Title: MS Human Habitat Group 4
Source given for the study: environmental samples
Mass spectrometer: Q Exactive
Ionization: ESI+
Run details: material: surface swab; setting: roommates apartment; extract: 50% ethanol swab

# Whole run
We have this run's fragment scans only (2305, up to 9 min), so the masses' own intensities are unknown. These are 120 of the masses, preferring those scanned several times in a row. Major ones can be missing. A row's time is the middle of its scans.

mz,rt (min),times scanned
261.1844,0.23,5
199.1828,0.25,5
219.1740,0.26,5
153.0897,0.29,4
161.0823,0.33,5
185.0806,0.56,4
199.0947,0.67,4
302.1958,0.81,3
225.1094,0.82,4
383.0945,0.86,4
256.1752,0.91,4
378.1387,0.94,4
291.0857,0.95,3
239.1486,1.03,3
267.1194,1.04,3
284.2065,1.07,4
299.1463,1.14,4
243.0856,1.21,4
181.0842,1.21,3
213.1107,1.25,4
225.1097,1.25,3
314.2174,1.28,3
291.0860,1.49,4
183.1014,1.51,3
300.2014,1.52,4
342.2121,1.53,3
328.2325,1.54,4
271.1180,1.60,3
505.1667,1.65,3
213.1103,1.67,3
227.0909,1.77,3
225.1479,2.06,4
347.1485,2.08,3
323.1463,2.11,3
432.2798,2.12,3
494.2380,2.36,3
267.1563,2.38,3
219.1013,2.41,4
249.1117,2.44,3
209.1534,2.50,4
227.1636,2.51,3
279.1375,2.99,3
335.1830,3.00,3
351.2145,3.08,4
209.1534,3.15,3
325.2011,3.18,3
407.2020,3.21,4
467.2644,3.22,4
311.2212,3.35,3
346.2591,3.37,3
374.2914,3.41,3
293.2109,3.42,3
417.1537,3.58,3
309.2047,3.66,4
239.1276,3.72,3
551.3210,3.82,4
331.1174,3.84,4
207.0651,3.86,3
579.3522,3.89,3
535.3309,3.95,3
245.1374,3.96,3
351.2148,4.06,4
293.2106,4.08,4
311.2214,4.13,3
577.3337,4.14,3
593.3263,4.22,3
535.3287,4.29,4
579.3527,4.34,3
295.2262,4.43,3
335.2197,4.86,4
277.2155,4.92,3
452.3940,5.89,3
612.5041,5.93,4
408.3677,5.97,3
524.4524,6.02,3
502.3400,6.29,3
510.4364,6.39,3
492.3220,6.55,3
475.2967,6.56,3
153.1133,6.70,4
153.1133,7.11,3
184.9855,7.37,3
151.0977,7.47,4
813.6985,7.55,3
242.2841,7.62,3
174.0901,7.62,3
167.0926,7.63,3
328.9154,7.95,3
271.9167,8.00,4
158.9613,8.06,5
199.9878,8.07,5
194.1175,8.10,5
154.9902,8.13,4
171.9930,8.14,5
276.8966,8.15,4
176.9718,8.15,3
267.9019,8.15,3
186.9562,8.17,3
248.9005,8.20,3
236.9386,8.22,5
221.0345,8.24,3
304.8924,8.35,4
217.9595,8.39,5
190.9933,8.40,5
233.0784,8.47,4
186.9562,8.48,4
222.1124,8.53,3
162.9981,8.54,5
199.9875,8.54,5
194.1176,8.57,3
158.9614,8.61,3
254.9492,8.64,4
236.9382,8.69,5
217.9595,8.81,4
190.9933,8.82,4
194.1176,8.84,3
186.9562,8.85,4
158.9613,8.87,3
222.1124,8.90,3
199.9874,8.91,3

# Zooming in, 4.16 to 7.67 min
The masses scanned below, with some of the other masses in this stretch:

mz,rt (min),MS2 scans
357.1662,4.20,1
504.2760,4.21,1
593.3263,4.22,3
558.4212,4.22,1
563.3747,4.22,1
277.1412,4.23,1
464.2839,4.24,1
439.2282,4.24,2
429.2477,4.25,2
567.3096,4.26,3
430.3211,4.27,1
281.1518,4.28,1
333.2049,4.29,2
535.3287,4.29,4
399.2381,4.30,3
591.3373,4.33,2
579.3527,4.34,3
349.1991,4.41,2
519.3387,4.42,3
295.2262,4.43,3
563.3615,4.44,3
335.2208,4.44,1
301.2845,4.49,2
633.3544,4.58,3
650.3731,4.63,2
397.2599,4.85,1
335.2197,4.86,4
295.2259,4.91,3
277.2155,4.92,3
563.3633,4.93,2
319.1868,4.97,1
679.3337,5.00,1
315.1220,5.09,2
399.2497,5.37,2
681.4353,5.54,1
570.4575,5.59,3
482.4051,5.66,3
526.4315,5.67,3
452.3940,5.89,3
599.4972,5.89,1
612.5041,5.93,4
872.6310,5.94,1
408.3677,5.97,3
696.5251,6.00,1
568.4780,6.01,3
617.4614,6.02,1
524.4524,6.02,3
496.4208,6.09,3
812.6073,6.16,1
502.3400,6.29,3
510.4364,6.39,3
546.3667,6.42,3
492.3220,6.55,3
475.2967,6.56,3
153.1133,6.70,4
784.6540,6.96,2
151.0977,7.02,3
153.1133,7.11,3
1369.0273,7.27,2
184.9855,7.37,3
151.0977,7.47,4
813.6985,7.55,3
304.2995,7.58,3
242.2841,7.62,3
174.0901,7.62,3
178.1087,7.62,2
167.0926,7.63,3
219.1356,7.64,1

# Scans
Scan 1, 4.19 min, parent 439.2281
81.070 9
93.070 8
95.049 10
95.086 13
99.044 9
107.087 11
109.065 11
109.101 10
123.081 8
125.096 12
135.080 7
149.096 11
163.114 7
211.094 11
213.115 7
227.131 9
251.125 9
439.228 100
Ion C21H36NaO8+, likely [M+Na]+ of C21H36O8; structure open. A better scan would help confirm this.
Fragment ions: 81.070 = C6H9+; 93.070 = C7H9+; 95.049 = C6H7O+; 95.086 = C7H11+; 99.044 = C5H7O2+; 109.065 = C7H9O+; 109.101 = C8H13+; 123.081 = C8H11O+; 125.096 = C8H13O+; 135.080 = C9H11O+; 149.096 = C10H13O+; 211.094 = C9H16NaO4+; 251.125 = C12H20NaO4+; 439.228 = C21H36NaO8+ (precursor)

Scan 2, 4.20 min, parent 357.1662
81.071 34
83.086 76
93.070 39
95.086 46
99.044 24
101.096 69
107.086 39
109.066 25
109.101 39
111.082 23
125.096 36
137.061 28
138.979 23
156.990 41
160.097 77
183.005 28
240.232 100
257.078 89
Tentative composition C16H25N2O7+. The call may need more than this one scan.

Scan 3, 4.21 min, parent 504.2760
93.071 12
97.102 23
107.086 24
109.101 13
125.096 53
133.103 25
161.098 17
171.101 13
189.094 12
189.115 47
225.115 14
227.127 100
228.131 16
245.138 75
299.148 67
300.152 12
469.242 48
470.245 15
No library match. No formula scored well. Fragments with one fitting formula: 125.096 C8H13O+, 109.101 C8H13+, 107.086 C8H11+, 97.102 C7H13+.

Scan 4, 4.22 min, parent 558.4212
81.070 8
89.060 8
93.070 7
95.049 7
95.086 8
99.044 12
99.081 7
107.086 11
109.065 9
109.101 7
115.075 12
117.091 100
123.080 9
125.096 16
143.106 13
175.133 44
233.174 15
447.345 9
Likely PPG (9), CC(O)COC(C)COC(C)COC(C)COC(C)COC(C)COC(C)COC(C)COC(C)CO (C27H56O10, [M+NH4]+).
Fragment ions: 81.070 = C6H9+; 89.060 = C4H9O2+ (*COC(C)CO); 93.070 = C7H9+; 95.049 = C6H7O+; 95.086 = C7H11+; 99.044 = C5H7O2+; 99.081 = C6H11O+; 107.086 = C8H11+; 109.065 = C7H9O+; 109.101 = C8H13+; 115.075 = C6H11O2+; 117.091 = C6H13O2+; 123.080 = C8H11O+; 125.096 = C8H13O+; 143.106 = C8H15O2+; 175.133 = C9H19O3+; 233.174 = C12H25O4+
Ranked candidates for C27H56O10 [M+NH4]+: PPG (9), CC(O)COC(C)COC(C)COC(C)COC(C)COC(C)COC(C)COC(C)COC(C)CO 0.81; something else 0.19

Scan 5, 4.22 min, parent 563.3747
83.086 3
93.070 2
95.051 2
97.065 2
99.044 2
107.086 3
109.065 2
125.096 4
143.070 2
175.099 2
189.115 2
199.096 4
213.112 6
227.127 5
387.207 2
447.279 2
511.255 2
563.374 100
Appears at about the same time as scan 4, and together they fit one molecule, C27H56O10, as [M+NH4]+ there and [M+Na]+ here. [M+Na]+ of C27H56O10; best candidate, uncertain: PPG (9), CC(O)COC(C)COC(C)COC(C)COC(C)COC(C)COC(C)COC(C)COC(C)CO. This ion alone may not settle the call.
Fragment ions: 83.086 = C6H11+; 93.070 = C7H9+; 97.065 = C6H9O+; 99.044 = C5H7O2+; 107.086 = C8H11+; 109.065 = C7H9O+; 125.096 = C8H13O+; 143.070 = C7H11O3+; 199.096 = C10H15O4+; 213.112 = C11H17O4+; 227.127 = C12H19O4+; 563.374 = C27H56NaO10+ (precursor)

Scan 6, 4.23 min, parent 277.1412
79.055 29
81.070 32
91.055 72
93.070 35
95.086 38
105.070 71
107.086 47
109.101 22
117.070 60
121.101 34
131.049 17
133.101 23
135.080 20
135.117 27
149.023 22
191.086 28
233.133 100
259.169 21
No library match. No formula scored well. Fragments with one fitting formula: 135.117 C10H15+, 135.080 C9H11O+, 133.101 C10H13+, 121.101 C9H13+, 109.101 C8H13+, 107.086 C8H11+, 105.070 C8H9+, 95.086 C7H11+, 93.070 C7H9+, 91.055 C7H7+, 81.070 C6H9+, 79.055 C6H7+. Possible markers: 91.055 (benzyl or tropylium).

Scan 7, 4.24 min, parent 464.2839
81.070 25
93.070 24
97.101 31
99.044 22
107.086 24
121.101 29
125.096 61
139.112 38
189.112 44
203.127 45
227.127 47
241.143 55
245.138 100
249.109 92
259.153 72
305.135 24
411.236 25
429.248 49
Tentative composition C22H42NO9+.
Fragment ions: 81.070 = C6H9+; 93.070 = C7H9+; 97.101 = C7H13+; 99.044 = C5H7O2+; 107.086 = C8H11+; 121.101 = C9H13+; 125.096 = C8H13O+; 139.112 = C9H15O+; 189.112 = C9H17O4+; 203.127 = C10H19O4+; 227.127 = C12H19O4+; 241.143 = C13H21O4+; 245.138 = C12H21O5+; 259.153 = C13H23O5+; 411.236 = C22H35O7+; 429.248 = C22H37O8+

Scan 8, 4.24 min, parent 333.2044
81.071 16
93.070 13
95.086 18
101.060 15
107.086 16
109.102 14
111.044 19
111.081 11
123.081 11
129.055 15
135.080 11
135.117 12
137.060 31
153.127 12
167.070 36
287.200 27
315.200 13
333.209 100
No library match. Formula candidates: C20H29O4+ 0.61. Under C20H29O4+: assigned product ions: 287.200 C19H27O2+, 167.070 C9H11O3+, 153.127 C10H17O+, 137.060 C8H9O2+, 135.117 C10H15+, 135.080 C9H11O+, 129.055 C6H9O3+, 123.081 C8H11O+, 111.081 C7H11O+, 111.044 C6H7O2+, 109.102 C8H13+, 107.086 C8H11+, 101.060 C5H9O2+, 95.086 C7H11+, 93.070 C7H9+. Losses from the precursor: CH2O2 to 287.200.

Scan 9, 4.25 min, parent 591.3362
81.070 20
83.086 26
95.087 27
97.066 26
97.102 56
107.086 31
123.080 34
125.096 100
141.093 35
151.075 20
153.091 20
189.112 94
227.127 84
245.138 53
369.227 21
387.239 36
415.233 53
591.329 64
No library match. Formula candidates: C29H51O12+ 0.60. The first would be C29H50O12 as [M+H]+. Under C29H51O12+: fragments: 415.233 C21H35O8+, 387.239 C20H35O7+, 369.227 C20H33O6+, 245.138 C12H21O5+, 227.127 C12H19O4+, 189.112 C9H17O4+, 153.091 C9H13O2+, 151.075 C9H11O2+, 125.096 C8H13O+, 123.080 C8H11O+, 107.086 C8H11+, 97.102 C7H13+, 83.086 C6H11+, 81.070 C6H9+.

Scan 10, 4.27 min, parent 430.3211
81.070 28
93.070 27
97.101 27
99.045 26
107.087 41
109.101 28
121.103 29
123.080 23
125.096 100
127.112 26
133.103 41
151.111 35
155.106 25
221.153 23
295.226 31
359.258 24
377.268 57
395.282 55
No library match. No formula scored well. Fragments with one fitting formula: 155.106 C9H15O2+, 151.111 C10H15O+, 127.112 C8H15O+, 125.096 C8H13O+, 123.080 C8H11O+, 109.101 C8H13+, 97.101 C7H13+, 93.070 C7H9+, 81.070 C6H9+.

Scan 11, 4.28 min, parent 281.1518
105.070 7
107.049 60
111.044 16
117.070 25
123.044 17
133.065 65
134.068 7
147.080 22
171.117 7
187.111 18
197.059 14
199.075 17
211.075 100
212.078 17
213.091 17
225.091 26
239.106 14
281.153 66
Ion C19H21O2+, likely [M+H]+ of C19H20O2; structure open.
Fragment ions: 105.070 = C8H9+; 107.049 = C7H7O+; 111.044 = C6H7O2+; 117.070 = C9H9+; 123.044 = C7H7O2+; 133.065 = C9H9O+; 147.080 = C10H11O+; 171.117 = C13H15+; 187.111 = C13H15O+; 197.059 = C13H9O2+; 199.075 = C13H11O2+; 211.075 = C14H11O2+; 213.091 = C14H13O2+; 225.091 = C15H13O2+; 239.106 = C16H15O2+; 281.153 = C19H21O2+ (precursor)
Ranked candidates for C19H20O2 [M+H]+: Oc1ccc2cc1Oc1ccc(cc1)CCCC=CCC2 0.46; something else 0.54

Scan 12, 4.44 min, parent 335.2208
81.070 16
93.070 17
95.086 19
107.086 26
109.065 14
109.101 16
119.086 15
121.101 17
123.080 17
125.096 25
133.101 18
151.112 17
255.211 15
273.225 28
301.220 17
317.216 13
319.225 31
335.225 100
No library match. No formula scored well. Fragments with one fitting formula: 151.112 C10H15O+, 133.101 C10H13+, 125.096 C8H13O+, 123.080 C8H11O+, 121.101 C9H13+, 119.086 C9H11+, 109.101 C8H13+, 109.065 C7H9O+, 107.086 C8H11+, 95.086 C7H11+, 93.070 C7H9+, 81.070 C6H9+.

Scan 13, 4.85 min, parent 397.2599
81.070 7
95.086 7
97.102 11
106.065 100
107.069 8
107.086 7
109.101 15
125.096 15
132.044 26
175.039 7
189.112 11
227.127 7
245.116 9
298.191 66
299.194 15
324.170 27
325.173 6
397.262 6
Ion C23H33N4O2+, likely [M+H]+ of C23H32N4O2; structure open.
Fragment ions: 81.070 = C6H9+; 95.086 = C7H11+; 97.102 = C7H13+; 106.065 = C7H8N+; 107.086 = C8H11+; 109.101 = C8H13+; 125.096 = C8H13O+; 132.044 = C8H6NO+; 298.191 = C18H24N3O+; 324.170 = C19H22N3O2+; 397.262 = C23H33N4O2+ (precursor)
Ranked candidates for C23H32N4O2 [M+H]+: CCCCNC(=O)Nc1ccc(Cc2ccc(NC(=O)NCCCC)cc2)cc1 0.43; CC(C)CNC(=O)Nc1ccc(Cc2ccc(NC(=O)NCC(C)C)cc2)cc1 0.05; something else 0.52

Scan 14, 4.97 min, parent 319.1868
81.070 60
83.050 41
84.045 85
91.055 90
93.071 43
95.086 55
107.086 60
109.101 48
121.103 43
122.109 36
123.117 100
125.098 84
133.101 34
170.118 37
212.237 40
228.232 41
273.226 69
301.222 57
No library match. Formula candidates: C15H31N2OS2+ 0.13. Fragments with one fitting formula: 170.118 C9H16NO2+, 133.101 C10H13+, 123.117 C9H15+, 109.101 C8H13+, 107.086 C8H11+, 95.086 C7H11+, 91.055 C7H7+, 84.045 C4H6NO+, 83.050 C5H7O+, 81.070 C6H9+. Possible markers: 91.055 (benzyl or tropylium), 84.045 (glutamate or glutamine fragment).

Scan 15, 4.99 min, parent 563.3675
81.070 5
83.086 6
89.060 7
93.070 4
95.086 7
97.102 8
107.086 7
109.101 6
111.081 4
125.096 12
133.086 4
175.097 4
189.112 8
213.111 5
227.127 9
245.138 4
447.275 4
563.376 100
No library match. Formula candidates: C31H51N2O7+ 0.45. Fragments with one fitting formula: 133.086 C6H13O3+, 125.096 C8H13O+, 111.081 C7H11O+, 109.101 C8H13+, 107.086 C8H11+, 97.102 C7H13+, 95.086 C7H11+, 93.070 C7H9+, 89.060 C4H9O2+, 83.086 C6H11+, 81.070 C6H9+. Possible markers: 133.086 (polyethylene glycol unit), 89.060 (polyethylene glycol unit).

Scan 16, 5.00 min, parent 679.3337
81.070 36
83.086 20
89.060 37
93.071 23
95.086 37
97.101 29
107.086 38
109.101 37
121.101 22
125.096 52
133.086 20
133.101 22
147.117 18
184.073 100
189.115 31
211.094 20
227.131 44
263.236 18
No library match. No formula scored well. Fragments with one fitting formula: 147.117 C11H15+, 133.101 C10H13+, 133.086 C6H13O3+, 125.096 C8H13O+, 121.101 C9H13+, 109.101 C8H13+, 107.086 C8H11+, 97.101 C7H13+, 95.086 C7H11+, 89.060 C4H9O2+, 83.086 C6H11+, 81.070 C6H9+. Possible markers: 133.086 (polyethylene glycol unit), 89.060 (polyethylene glycol unit).

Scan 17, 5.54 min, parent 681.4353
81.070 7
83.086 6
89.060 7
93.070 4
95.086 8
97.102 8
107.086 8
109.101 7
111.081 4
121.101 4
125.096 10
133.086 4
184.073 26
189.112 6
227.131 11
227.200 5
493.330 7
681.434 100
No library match. No formula scored well. Fragments with one fitting formula: 133.086 C6H13O3+, 125.096 C8H13O+, 121.101 C9H13+, 111.081 C7H11O+, 109.101 C8H13+, 107.086 C8H11+, 97.102 C7H13+, 95.086 C7H11+, 93.070 C7H9+, 89.060 C4H9O2+, 83.086 C6H11+, 81.070 C6H9+. Possible markers: 133.086 (polyethylene glycol unit), 89.060 (polyethylene glycol unit).

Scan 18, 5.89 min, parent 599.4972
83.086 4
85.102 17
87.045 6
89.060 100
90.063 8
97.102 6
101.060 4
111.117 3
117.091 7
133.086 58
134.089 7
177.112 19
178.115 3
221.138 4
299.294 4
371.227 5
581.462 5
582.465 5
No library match. No formula scored well. Fragments with one fitting formula: 133.086 C6H13O3+, 117.091 C6H13O2+, 97.102 C7H13+, 89.060 C4H9O2+, 87.045 C4H7O2+, 85.102 C6H13+. Possible markers: 133.086 (polyethylene glycol unit), 89.060 (polyethylene glycol unit).

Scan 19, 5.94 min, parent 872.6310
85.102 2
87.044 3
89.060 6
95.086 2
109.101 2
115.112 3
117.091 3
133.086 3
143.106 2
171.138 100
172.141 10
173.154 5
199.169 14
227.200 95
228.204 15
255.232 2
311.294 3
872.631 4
Likely CCCCCCCCCCCC(=O)OCCOCCOCCOCCOCCOCCOCCOCCOCCOCCOCCOCCOC(=O)CCCCCCC or a close isomer (C44H86O15, [M+NH4]+).
Fragment ions: 89.060 = C4H9O2+; 171.138 = C10H19O2+; 173.154 = C10H21O2+; 199.169 = C12H23O2+; 227.200 = C14H27O2+; 872.631 = C44H90NO15+ (precursor)

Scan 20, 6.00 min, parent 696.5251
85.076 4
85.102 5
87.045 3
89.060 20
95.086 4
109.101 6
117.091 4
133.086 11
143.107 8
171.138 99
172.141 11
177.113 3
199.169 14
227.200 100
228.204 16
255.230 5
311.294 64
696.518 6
Tentatively CCCCCCCCCCCC(=O)OCCOCCOCCOCCOCCOCCOCCOCCOC(=O)CCCCCCC or a related isomer (C36H70O11, [M+NH4]+). Likely class: Fatty Acyls.
Fragment ions: 85.102 = C6H13+; 89.060 = C4H9O2+; 109.101 = C8H13+; 117.091 = C6H13O2+; 133.086 = C6H13O3+; 143.107 = C8H15O2+; 171.138 = C10H19O2+; 199.169 = C12H23O2+; 227.200 = C14H27O2+; 311.294 = C20H39O2+; 696.518 = C36H74NO11+ (precursor)

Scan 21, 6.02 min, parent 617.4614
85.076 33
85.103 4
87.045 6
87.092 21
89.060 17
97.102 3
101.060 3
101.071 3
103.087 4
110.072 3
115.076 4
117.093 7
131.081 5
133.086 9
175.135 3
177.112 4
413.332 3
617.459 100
Tentative composition C32H66NaO9+. This ion alone may not settle the call.

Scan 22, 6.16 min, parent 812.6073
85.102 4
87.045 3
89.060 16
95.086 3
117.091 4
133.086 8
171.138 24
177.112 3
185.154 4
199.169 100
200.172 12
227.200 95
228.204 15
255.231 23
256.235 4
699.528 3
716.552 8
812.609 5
Likely CCCCCCCCCCCC(=O)OCCOCCOCCOCCOCCOCCOCCOCCOCCOCCOC(=O)CCCCCCCCC or a close isomer (C42H82O13, [M+NH4]+).
Fragment ions: 85.102 = C6H13+; 89.060 = C4H9O2+; 133.086 = C6H13O3+; 171.138 = C10H19O2+; 185.154 = C11H21O2+; 199.169 = C12H23O2+; 227.200 = C14H27O2+; 255.231 = C16H31O2+; 812.609 = C42H86NO13+ (precursor)

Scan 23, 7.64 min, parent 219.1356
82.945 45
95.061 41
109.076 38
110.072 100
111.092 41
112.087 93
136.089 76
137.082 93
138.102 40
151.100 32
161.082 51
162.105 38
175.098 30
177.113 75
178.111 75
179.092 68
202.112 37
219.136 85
The ion is C10H15N6+.

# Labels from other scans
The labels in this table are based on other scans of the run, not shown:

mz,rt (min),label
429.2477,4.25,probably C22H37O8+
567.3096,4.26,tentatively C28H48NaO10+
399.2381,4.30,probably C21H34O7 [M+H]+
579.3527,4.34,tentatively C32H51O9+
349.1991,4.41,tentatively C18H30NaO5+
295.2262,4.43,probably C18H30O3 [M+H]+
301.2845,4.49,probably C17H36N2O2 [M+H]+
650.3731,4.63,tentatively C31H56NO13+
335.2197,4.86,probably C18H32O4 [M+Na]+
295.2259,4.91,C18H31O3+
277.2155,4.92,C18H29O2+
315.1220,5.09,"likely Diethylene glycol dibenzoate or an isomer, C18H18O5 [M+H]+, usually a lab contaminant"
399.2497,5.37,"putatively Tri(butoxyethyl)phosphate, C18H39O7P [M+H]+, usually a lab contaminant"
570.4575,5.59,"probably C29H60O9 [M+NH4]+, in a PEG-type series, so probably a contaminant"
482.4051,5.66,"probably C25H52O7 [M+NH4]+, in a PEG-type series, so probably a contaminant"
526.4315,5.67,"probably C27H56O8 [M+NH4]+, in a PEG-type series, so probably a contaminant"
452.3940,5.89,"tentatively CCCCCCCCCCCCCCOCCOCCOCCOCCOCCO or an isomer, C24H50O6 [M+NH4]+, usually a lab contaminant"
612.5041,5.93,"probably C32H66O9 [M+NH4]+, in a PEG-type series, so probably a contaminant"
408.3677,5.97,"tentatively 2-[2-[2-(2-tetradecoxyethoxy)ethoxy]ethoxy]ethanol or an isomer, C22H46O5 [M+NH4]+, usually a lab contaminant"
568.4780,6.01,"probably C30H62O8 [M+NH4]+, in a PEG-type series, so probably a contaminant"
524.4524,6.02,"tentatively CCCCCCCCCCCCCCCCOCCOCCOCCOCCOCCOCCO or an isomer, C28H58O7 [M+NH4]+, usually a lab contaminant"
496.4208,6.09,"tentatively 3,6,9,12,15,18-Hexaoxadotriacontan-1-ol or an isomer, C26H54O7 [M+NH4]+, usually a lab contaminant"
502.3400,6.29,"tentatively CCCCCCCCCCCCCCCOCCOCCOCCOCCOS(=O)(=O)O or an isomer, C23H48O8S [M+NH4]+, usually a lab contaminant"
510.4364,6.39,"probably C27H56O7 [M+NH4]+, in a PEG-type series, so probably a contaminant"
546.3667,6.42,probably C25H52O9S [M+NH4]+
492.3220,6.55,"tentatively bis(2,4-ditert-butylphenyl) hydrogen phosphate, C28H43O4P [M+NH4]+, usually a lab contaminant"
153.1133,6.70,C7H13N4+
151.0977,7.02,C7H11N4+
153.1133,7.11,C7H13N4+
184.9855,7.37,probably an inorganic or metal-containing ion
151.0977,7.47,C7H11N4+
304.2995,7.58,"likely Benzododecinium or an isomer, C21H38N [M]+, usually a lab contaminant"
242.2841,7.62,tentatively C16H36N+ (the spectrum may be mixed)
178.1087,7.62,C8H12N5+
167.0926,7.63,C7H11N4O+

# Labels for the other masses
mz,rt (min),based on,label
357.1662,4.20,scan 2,tentatively C16H25N2O7+
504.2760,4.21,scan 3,no label
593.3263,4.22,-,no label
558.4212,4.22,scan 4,"likely PPG (9), C27H56O10 [M+NH4]+, usually a lab contaminant"
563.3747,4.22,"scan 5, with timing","probably [M+Na]+ of the molecule that gives 558.4212 (likely PPG (9)), usually a lab contaminant"
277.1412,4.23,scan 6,no label
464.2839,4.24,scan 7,tentatively C22H42NO9+
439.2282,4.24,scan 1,probably C21H36O8 [M+Na]+
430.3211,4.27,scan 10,no label
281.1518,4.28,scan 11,probably C19H20O2 [M+H]+
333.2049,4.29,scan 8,no label
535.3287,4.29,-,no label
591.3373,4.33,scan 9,no label
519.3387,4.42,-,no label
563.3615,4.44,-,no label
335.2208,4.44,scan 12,no label
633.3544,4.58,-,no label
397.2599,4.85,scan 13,probably C23H32N4O2 [M+H]+
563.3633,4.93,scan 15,no label
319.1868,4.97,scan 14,no label
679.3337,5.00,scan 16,no label
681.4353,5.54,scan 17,no label
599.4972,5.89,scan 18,no label
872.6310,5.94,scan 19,"likely CCCCCCCCCCCC(=O)OCCOCCOCCOCCOCCOCCOCCOCCOCCOCCOCCOCCOC(=O)CCCCCCC or an isomer, C44H86O15 [M+NH4]+, usually a lab contaminant"
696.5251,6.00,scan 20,"tentatively CCCCCCCCCCCC(=O)OCCOCCOCCOCCOCCOCCOCCOCCOC(=O)CCCCCCC or an isomer, C36H70O11 [M+NH4]+, usually a lab contaminant"
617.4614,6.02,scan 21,tentatively C32H66NaO9+
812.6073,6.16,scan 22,"likely CCCCCCCCCCCC(=O)OCCOCCOCCOCCOCCOCCOCCOCCOCCOCCOC(=O)CCCCCCCCC or an isomer, C42H82O13 [M+NH4]+, usually a lab contaminant"
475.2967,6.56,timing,"probably [M+H]+ of the molecule that gives 492.3220 (C28H43O4P), usually a lab contaminant"
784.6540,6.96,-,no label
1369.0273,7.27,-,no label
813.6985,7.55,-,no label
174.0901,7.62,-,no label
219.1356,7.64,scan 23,probably C10H15N6+

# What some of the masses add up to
- At 4.22 min, 2 masses probably come from one molecule, likely PPG (9) (C27H56O10), usually a lab contaminant: 558.4212 [M+NH4]+ and 563.3747 [M+Na]+.
- At 6.55 min, 2 masses probably come from one molecule, tentatively bis(2,4-ditert-butylphenyl) hydrogen phosphate (C28H43O4P), usually a lab contaminant: 492.3220 [M+NH4]+ and 475.2967 [M+H]+.